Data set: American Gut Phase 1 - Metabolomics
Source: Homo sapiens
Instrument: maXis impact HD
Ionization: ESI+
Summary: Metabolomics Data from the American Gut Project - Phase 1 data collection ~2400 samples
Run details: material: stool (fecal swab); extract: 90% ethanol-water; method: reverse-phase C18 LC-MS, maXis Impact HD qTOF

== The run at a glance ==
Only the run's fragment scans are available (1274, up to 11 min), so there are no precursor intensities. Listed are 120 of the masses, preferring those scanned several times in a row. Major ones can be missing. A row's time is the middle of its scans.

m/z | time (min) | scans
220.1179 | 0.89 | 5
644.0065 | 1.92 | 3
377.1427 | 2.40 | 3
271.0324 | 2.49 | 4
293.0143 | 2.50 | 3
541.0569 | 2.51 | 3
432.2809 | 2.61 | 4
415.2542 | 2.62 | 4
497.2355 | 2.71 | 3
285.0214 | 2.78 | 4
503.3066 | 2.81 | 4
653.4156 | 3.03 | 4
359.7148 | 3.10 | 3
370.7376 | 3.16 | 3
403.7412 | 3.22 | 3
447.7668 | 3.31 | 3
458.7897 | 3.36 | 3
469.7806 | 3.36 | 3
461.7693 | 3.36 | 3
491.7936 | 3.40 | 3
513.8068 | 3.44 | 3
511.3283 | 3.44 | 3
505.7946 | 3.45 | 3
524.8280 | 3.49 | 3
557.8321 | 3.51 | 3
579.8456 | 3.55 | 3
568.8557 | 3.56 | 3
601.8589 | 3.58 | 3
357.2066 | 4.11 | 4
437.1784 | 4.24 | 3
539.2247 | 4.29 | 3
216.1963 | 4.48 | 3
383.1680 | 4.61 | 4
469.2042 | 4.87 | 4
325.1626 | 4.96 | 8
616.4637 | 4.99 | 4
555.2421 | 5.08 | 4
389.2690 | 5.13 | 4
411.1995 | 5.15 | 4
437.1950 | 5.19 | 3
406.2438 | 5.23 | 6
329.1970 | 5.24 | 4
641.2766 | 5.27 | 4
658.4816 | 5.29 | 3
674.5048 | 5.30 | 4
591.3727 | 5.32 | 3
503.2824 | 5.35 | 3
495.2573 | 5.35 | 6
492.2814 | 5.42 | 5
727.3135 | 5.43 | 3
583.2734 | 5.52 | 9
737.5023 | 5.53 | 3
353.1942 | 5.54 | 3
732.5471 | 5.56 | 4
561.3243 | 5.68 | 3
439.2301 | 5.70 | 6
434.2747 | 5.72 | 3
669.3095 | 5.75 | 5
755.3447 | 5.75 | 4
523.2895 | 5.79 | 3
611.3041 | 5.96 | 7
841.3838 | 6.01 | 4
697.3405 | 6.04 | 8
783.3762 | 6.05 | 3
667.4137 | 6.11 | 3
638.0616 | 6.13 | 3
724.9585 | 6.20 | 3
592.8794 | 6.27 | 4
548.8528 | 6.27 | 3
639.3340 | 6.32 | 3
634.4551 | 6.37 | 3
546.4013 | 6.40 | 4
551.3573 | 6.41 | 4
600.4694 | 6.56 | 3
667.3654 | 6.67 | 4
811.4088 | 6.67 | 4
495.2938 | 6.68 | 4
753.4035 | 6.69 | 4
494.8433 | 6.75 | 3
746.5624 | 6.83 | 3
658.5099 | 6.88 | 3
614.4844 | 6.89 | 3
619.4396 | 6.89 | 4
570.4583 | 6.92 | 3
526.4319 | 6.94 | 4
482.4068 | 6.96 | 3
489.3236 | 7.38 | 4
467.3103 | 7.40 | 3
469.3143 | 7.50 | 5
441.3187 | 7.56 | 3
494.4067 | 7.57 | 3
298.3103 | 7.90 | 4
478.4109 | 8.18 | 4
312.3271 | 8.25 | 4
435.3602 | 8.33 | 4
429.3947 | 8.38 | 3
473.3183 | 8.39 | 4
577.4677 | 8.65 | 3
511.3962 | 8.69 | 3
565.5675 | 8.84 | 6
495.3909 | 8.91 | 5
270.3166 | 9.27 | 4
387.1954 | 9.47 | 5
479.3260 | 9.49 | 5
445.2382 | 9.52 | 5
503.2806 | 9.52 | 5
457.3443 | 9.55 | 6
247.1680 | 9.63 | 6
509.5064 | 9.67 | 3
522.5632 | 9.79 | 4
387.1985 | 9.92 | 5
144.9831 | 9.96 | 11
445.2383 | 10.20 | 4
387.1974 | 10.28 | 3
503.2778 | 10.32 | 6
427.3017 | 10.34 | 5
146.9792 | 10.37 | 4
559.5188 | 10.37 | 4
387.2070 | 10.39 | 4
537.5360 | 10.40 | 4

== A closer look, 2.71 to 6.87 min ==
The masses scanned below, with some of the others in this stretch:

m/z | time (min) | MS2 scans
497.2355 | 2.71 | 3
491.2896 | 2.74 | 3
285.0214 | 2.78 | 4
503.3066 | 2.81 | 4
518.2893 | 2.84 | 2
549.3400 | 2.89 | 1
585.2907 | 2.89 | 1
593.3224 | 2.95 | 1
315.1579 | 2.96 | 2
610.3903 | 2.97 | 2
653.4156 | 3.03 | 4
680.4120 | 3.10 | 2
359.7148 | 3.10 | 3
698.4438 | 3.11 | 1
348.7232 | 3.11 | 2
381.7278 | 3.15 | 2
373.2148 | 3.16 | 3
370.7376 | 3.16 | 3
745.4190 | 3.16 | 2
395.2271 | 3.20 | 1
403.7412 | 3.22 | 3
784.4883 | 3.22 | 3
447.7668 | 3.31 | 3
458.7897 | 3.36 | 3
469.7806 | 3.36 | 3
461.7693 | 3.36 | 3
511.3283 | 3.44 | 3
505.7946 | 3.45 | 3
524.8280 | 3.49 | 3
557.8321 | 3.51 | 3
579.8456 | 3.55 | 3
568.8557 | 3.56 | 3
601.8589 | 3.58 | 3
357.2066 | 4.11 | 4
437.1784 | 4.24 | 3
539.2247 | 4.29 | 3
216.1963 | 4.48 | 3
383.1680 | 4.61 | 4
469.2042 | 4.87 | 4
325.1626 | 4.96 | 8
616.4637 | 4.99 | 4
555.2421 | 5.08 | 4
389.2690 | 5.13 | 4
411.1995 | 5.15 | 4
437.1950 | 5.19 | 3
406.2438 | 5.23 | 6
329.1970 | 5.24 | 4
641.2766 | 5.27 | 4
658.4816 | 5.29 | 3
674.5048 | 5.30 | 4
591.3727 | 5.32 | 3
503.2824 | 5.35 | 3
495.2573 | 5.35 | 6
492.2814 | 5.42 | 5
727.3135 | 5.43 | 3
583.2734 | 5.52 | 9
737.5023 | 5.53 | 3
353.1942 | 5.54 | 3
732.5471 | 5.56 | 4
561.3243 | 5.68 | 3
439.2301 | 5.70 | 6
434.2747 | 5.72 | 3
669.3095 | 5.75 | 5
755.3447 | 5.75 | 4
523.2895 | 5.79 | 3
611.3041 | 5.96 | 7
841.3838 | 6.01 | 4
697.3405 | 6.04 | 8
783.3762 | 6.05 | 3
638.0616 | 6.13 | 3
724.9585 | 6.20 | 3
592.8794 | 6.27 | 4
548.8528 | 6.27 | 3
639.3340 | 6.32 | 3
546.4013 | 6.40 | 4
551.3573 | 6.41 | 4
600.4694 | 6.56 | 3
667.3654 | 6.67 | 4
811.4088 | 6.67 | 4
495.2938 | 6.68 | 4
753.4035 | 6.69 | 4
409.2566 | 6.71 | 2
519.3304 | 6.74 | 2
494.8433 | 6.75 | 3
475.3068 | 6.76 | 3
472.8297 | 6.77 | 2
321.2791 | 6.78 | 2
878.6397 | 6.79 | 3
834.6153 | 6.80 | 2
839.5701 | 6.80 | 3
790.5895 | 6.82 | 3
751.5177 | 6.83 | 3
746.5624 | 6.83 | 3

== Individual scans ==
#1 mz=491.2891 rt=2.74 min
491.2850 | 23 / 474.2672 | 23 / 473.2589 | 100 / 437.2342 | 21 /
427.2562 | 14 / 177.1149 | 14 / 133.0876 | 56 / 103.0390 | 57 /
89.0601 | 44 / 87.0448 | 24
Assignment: Ion formula probably C28H44O5P+. This spectrum alone may not be enough to confirm it.

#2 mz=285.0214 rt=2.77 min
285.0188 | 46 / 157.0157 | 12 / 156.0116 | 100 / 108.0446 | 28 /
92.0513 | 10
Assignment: [M+H]+ of C10H9ClN4O2S; best candidate, uncertain: Sulfachloropyridazine, Nc1ccc(S(=O)(=O)Nc2ccc(Cl)nn2)cc1. Confidence 0.54. Likely class: Benzene and substituted derivatives. This scan alone may not settle the call.
Chance of each structure for C10H9ClN4O2S [M+H]+:
  Sulfachloropyridazine, Nc1ccc(S(=O)(=O)Nc2ccc(Cl)nn2)cc1 (54%)
  Sulfaclozine, Nc1ccc(S(=O)(=O)Nc2cncc(Cl)n2)cc1 (32%)
  something else (14%)
Assigned peaks:
  108.0446: C6H6NO+
  156.0116: C6H6NO2S+
  285.0188: precursor

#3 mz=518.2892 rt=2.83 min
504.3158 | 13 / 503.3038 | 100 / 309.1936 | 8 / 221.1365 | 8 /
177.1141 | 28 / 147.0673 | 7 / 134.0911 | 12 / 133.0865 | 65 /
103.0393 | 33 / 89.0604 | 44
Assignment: By mass alone: 103.0393 C4H7O3+, 89.0604 C4H9O2+.

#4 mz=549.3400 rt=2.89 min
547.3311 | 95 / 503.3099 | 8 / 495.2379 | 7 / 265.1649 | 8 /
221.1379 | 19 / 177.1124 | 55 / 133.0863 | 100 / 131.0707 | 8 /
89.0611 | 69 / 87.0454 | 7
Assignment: By mass alone: 131.0707 C6H11O3+.

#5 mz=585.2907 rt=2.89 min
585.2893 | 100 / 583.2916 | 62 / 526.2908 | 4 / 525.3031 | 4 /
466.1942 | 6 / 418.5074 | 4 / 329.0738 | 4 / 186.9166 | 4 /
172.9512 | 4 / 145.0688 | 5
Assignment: Ion formula probably C24H50KO13+. This scan alone may not settle the call.

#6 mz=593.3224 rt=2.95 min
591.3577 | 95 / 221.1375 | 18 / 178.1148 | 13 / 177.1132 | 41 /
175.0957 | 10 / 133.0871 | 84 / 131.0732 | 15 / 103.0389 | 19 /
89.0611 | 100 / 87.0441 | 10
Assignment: By mass alone: 103.0389 C4H7O3+, 87.0441 C4H7O2+.

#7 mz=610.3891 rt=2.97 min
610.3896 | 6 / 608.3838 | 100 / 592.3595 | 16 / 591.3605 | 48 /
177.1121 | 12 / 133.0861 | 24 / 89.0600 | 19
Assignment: By mass alone: 89.0600 C4H9O2+.

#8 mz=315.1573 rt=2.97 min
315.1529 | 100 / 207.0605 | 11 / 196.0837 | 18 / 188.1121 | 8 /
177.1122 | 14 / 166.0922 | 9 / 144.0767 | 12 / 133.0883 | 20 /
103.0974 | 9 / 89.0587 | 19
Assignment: By mass alone: 103.0974 C3H11N4+, 89.0587 C4H9O2+.

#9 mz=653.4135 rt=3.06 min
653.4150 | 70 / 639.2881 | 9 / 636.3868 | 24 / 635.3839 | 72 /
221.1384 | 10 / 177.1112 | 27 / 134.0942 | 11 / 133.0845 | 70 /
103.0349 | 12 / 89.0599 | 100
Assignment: By mass alone: 89.0599 C4H9O2+.

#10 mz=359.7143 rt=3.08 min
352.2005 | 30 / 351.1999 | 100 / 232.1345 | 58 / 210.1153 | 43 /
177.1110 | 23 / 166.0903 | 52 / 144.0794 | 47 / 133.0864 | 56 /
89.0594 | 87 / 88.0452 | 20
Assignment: By mass alone: 89.0594 C4H9O2+.

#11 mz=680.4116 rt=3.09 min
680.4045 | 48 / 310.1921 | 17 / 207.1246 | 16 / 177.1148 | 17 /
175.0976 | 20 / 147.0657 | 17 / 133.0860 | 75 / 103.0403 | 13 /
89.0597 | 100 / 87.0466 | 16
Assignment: By mass alone: 89.0597 C4H9O2+.

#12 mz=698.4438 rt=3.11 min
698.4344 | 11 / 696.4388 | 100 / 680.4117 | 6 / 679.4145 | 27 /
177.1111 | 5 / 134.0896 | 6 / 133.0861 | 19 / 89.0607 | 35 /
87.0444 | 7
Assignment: By mass alone: 87.0444 C4H7O2+.

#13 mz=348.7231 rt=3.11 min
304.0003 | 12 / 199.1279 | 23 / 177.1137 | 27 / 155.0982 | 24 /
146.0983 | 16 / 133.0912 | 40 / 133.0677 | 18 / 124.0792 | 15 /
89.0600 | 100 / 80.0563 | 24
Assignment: By mass alone: 89.0600 C4H9O2+.

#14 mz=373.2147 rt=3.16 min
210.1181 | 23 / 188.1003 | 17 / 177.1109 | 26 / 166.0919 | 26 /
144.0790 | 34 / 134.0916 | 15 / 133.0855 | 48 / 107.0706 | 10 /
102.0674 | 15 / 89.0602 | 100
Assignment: Probably not a sample metabolite as such: magnesium adduct ion, MgC11H33N4O8+. Confidence 0.58.

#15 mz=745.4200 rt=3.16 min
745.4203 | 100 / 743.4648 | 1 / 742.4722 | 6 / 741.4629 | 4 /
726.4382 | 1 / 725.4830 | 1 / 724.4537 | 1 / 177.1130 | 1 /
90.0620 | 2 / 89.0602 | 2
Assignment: Ion formula probably C32H66NaO17+. This scan alone may not settle the call.

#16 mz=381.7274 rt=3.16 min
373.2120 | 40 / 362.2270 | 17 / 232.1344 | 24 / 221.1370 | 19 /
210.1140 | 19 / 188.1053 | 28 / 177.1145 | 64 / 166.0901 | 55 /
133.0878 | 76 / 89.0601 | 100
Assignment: By mass alone: 89.0601 C4H9O2+.

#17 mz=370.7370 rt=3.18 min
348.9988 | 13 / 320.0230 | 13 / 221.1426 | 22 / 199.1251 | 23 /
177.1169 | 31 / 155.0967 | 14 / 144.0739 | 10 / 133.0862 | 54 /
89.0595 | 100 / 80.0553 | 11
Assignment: By mass alone: 89.0595 C4H9O2+.

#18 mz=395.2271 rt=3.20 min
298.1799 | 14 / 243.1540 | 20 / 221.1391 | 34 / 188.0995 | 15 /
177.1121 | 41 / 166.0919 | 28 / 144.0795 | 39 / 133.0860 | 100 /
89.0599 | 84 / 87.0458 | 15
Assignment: By mass alone: 89.0599 C4H9O2+.

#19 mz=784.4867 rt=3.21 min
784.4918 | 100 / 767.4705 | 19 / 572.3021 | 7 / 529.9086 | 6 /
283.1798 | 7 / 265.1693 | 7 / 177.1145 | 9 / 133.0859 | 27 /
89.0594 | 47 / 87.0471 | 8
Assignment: Ion formula probably C34H74NO18+. This scan alone may not settle the call.

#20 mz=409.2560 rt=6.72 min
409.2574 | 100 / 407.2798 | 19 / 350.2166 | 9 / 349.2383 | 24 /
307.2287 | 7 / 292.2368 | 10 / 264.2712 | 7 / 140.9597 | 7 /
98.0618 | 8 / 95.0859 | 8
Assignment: Ion formula probably C21H38NaO6+. This scan alone may not settle the call.

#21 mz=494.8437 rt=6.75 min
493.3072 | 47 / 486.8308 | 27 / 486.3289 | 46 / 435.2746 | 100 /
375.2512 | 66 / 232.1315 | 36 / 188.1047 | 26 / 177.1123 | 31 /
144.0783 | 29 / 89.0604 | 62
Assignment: By mass alone: 89.0604 C4H9O2+.

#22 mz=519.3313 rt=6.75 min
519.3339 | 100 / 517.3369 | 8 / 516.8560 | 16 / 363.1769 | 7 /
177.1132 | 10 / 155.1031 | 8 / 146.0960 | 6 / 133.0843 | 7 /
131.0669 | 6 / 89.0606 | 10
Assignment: Ion formula probably C30H47O7+. This spectrum alone may not be enough to confirm it.

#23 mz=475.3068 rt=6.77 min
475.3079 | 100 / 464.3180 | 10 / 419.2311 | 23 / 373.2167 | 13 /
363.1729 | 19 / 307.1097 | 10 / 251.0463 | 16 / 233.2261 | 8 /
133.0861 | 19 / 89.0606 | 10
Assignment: Ion formula probably C28H43O6+. This scan alone may not settle the call.

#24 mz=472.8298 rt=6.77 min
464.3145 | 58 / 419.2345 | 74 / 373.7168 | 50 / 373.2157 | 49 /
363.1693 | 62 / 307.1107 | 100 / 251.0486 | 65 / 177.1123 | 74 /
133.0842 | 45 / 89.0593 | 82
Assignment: By mass alone: 89.0593 C4H9O2+.

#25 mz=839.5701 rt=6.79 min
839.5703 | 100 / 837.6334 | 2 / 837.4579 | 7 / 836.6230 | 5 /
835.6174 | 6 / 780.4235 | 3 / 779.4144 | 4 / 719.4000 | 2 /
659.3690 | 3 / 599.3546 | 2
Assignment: Ion formula probably C41H84NaO15+. This ion alone may not settle the call.

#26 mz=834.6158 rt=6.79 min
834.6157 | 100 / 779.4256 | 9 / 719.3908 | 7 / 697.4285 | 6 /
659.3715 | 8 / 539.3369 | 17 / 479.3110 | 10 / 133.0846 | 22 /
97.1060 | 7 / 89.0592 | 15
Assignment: Ion formula probably C41H88NO15+. This scan alone may not settle the call.

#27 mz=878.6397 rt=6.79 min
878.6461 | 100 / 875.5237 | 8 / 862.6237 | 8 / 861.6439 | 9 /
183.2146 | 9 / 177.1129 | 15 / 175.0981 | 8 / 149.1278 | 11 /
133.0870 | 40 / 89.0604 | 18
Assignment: By mass alone: 149.1278 C6H17N2O2+, 89.0604 C4H9O2+.

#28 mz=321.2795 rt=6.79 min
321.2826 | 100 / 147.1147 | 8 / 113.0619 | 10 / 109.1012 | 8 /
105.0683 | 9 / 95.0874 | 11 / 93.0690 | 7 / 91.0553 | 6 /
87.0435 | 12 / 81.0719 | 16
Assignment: By mass alone: 109.1012 C8H13+, 93.0690 C7H9+, 87.0435 C4H7O2+.

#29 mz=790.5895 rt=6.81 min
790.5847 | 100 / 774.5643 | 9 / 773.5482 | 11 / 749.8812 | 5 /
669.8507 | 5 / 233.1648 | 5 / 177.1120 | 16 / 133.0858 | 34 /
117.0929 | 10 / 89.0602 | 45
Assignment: Ion formula probably C39H84NO14+. Confidence 0.58.
Assigned peaks:
  89.0602: C4H9O2+
  177.1120: C8H17O4+
  790.5847: precursor

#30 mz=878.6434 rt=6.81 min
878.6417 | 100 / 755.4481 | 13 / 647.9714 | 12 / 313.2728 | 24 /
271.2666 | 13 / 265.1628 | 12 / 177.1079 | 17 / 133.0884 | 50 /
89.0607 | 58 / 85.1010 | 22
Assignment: Ion formula probably C43H92NO16+. This scan alone may not settle the call.

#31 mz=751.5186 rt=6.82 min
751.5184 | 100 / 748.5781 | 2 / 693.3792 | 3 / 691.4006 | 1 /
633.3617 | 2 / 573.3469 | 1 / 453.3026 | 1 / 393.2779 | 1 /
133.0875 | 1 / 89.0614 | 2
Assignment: Ion formula probably C37H76NaO13+. This ion alone may not settle the call.

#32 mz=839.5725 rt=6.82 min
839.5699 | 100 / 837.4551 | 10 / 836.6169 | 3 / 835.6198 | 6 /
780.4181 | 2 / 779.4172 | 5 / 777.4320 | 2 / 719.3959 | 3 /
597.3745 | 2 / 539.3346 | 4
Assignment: Ion formula probably C41H84NaO15+. This ion alone may not settle the call.

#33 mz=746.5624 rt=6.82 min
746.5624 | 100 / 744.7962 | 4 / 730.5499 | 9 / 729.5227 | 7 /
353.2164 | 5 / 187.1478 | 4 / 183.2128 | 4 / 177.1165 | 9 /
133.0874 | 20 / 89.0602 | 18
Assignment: Ion formula probably C37H80NO13+.

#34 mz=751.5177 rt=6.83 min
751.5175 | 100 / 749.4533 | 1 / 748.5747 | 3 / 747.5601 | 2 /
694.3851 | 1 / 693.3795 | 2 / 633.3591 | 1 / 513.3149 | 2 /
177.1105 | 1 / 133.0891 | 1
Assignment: Ion formula probably C37H76NaO13+. This ion alone may not settle the call.

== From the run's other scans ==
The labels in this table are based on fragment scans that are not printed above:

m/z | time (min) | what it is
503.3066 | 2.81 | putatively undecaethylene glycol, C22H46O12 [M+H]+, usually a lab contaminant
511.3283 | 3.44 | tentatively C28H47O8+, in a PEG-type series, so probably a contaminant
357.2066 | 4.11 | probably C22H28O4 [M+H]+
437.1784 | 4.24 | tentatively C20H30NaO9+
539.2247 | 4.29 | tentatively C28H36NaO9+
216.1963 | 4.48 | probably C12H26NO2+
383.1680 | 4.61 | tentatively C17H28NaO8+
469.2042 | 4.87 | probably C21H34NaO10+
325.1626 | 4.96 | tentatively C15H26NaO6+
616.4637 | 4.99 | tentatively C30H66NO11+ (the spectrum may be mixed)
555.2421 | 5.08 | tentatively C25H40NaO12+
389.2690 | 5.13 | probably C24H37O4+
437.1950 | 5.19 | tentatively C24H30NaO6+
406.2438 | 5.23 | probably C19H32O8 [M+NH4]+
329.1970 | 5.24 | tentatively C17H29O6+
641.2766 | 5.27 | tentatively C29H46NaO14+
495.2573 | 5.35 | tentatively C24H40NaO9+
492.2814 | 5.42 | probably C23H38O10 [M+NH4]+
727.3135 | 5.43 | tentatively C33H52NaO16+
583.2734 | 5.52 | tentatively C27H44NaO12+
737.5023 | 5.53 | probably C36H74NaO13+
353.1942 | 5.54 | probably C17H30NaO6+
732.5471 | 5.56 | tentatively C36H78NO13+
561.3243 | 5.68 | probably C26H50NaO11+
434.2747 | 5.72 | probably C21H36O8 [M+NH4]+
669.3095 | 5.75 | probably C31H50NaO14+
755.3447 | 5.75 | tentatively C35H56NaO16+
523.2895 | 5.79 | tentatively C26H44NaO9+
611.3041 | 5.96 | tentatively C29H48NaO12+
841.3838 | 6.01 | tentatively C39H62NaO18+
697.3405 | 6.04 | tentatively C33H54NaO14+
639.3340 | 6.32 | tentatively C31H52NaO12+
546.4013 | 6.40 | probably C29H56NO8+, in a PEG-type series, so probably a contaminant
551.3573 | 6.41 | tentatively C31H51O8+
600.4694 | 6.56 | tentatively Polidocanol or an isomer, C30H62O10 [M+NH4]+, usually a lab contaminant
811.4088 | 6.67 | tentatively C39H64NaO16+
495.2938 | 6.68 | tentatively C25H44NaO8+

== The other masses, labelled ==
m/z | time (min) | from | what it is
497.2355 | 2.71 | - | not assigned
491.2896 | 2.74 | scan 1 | tentatively C28H44O5P+, in a PEG-type series, so probably a contaminant
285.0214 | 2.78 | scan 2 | tentatively Sulfachloropyridazine, C10H9ClN4O2S [M+H]+, often an added standard
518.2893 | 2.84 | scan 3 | not assigned
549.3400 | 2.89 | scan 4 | not assigned
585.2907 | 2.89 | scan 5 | tentatively C24H50KO13+
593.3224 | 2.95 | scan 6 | not assigned
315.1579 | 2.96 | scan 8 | not assigned
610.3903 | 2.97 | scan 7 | not assigned
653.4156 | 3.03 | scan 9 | not assigned
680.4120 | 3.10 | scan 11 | not assigned
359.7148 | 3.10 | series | likely an ethoxylated polymer, one of a series with steps of C2H4O
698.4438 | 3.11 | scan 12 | not assigned
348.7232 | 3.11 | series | likely an ethoxylated polymer, one of a series with steps of C2H4O
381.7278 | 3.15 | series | likely an ethoxylated polymer, one of a series with steps of C2H4O
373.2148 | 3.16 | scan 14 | probably a magnesium adduct ion
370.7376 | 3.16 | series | likely an ethoxylated polymer, one of a series with steps of C2H4O
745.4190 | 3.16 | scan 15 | tentatively C32H66NaO17+
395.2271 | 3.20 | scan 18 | not assigned
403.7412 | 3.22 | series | likely an ethoxylated polymer, one of a series with steps of C2H4O
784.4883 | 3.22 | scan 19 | tentatively C34H74NO18+
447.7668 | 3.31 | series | likely an ethoxylated polymer, one of a series with steps of C2H4O
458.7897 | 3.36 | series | likely an ethoxylated polymer, one of a series with steps of C2H4O
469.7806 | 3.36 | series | likely an ethoxylated polymer, one of a series with steps of C2H4O
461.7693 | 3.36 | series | likely an ethoxylated polymer, one of a series with steps of C2H4O
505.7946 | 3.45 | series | likely an ethoxylated polymer, one of a series with steps of C2H4O
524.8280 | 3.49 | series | likely an ethoxylated polymer, one of a series with steps of C2H4O
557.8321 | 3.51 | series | likely an ethoxylated polymer, one of a series with steps of C2H4O
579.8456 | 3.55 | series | likely an ethoxylated polymer, one of a series with steps of C2H4O
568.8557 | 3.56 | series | likely an ethoxylated polymer, one of a series with steps of C2H4O
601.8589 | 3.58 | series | likely an ethoxylated polymer, one of a series with steps of C2H4O
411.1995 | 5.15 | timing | probably [M+Na]+ of the molecule that gives 406.2438 (C19H32O8)
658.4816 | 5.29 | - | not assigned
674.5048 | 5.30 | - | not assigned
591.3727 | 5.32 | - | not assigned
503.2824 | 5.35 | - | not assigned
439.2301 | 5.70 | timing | probably [M+Na]+ of the molecule that gives 434.2747 (C21H36O8)
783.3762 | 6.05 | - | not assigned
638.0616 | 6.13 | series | likely an ethoxylated polymer, one of a series with steps of C2H4O
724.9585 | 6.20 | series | likely an ethoxylated polymer, one of a series with steps of C2H4O
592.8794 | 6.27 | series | likely an ethoxylated polymer, one of a series with steps of C2H4O
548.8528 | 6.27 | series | likely an ethoxylated polymer, one of a series with steps of C2H4O
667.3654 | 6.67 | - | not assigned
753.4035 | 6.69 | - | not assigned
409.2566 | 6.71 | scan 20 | tentatively C21H38NaO6+
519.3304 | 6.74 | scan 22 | tentatively C30H47O7+
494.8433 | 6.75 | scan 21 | not assigned
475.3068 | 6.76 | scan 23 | tentatively C28H43O6+
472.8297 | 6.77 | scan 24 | not assigned
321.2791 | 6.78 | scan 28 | not assigned
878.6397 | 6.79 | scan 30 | tentatively C43H92NO16+, in a PEG-type series, so probably a contaminant
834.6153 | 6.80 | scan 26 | tentatively C41H88NO15+, in a PEG-type series, so probably a contaminant
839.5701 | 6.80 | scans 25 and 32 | tentatively C41H84NaO15+
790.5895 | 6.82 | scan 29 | tentatively C39H84NO14+, in a PEG-type series, so probably a contaminant
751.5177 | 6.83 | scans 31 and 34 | tentatively C37H76NaO13+
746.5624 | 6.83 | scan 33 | tentatively C37H80NO13+, in a PEG-type series, so probably a contaminant

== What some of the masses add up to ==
- At 5.23 min, 2 masses probably come from one molecule, C19H32O8: 406.2438 [M+NH4]+ and 411.1995 [M+Na]+.
- At 5.72 min, 2 masses probably come from one molecule, C21H36O8: 434.2747 [M+NH4]+ and 439.2301 [M+Na]+.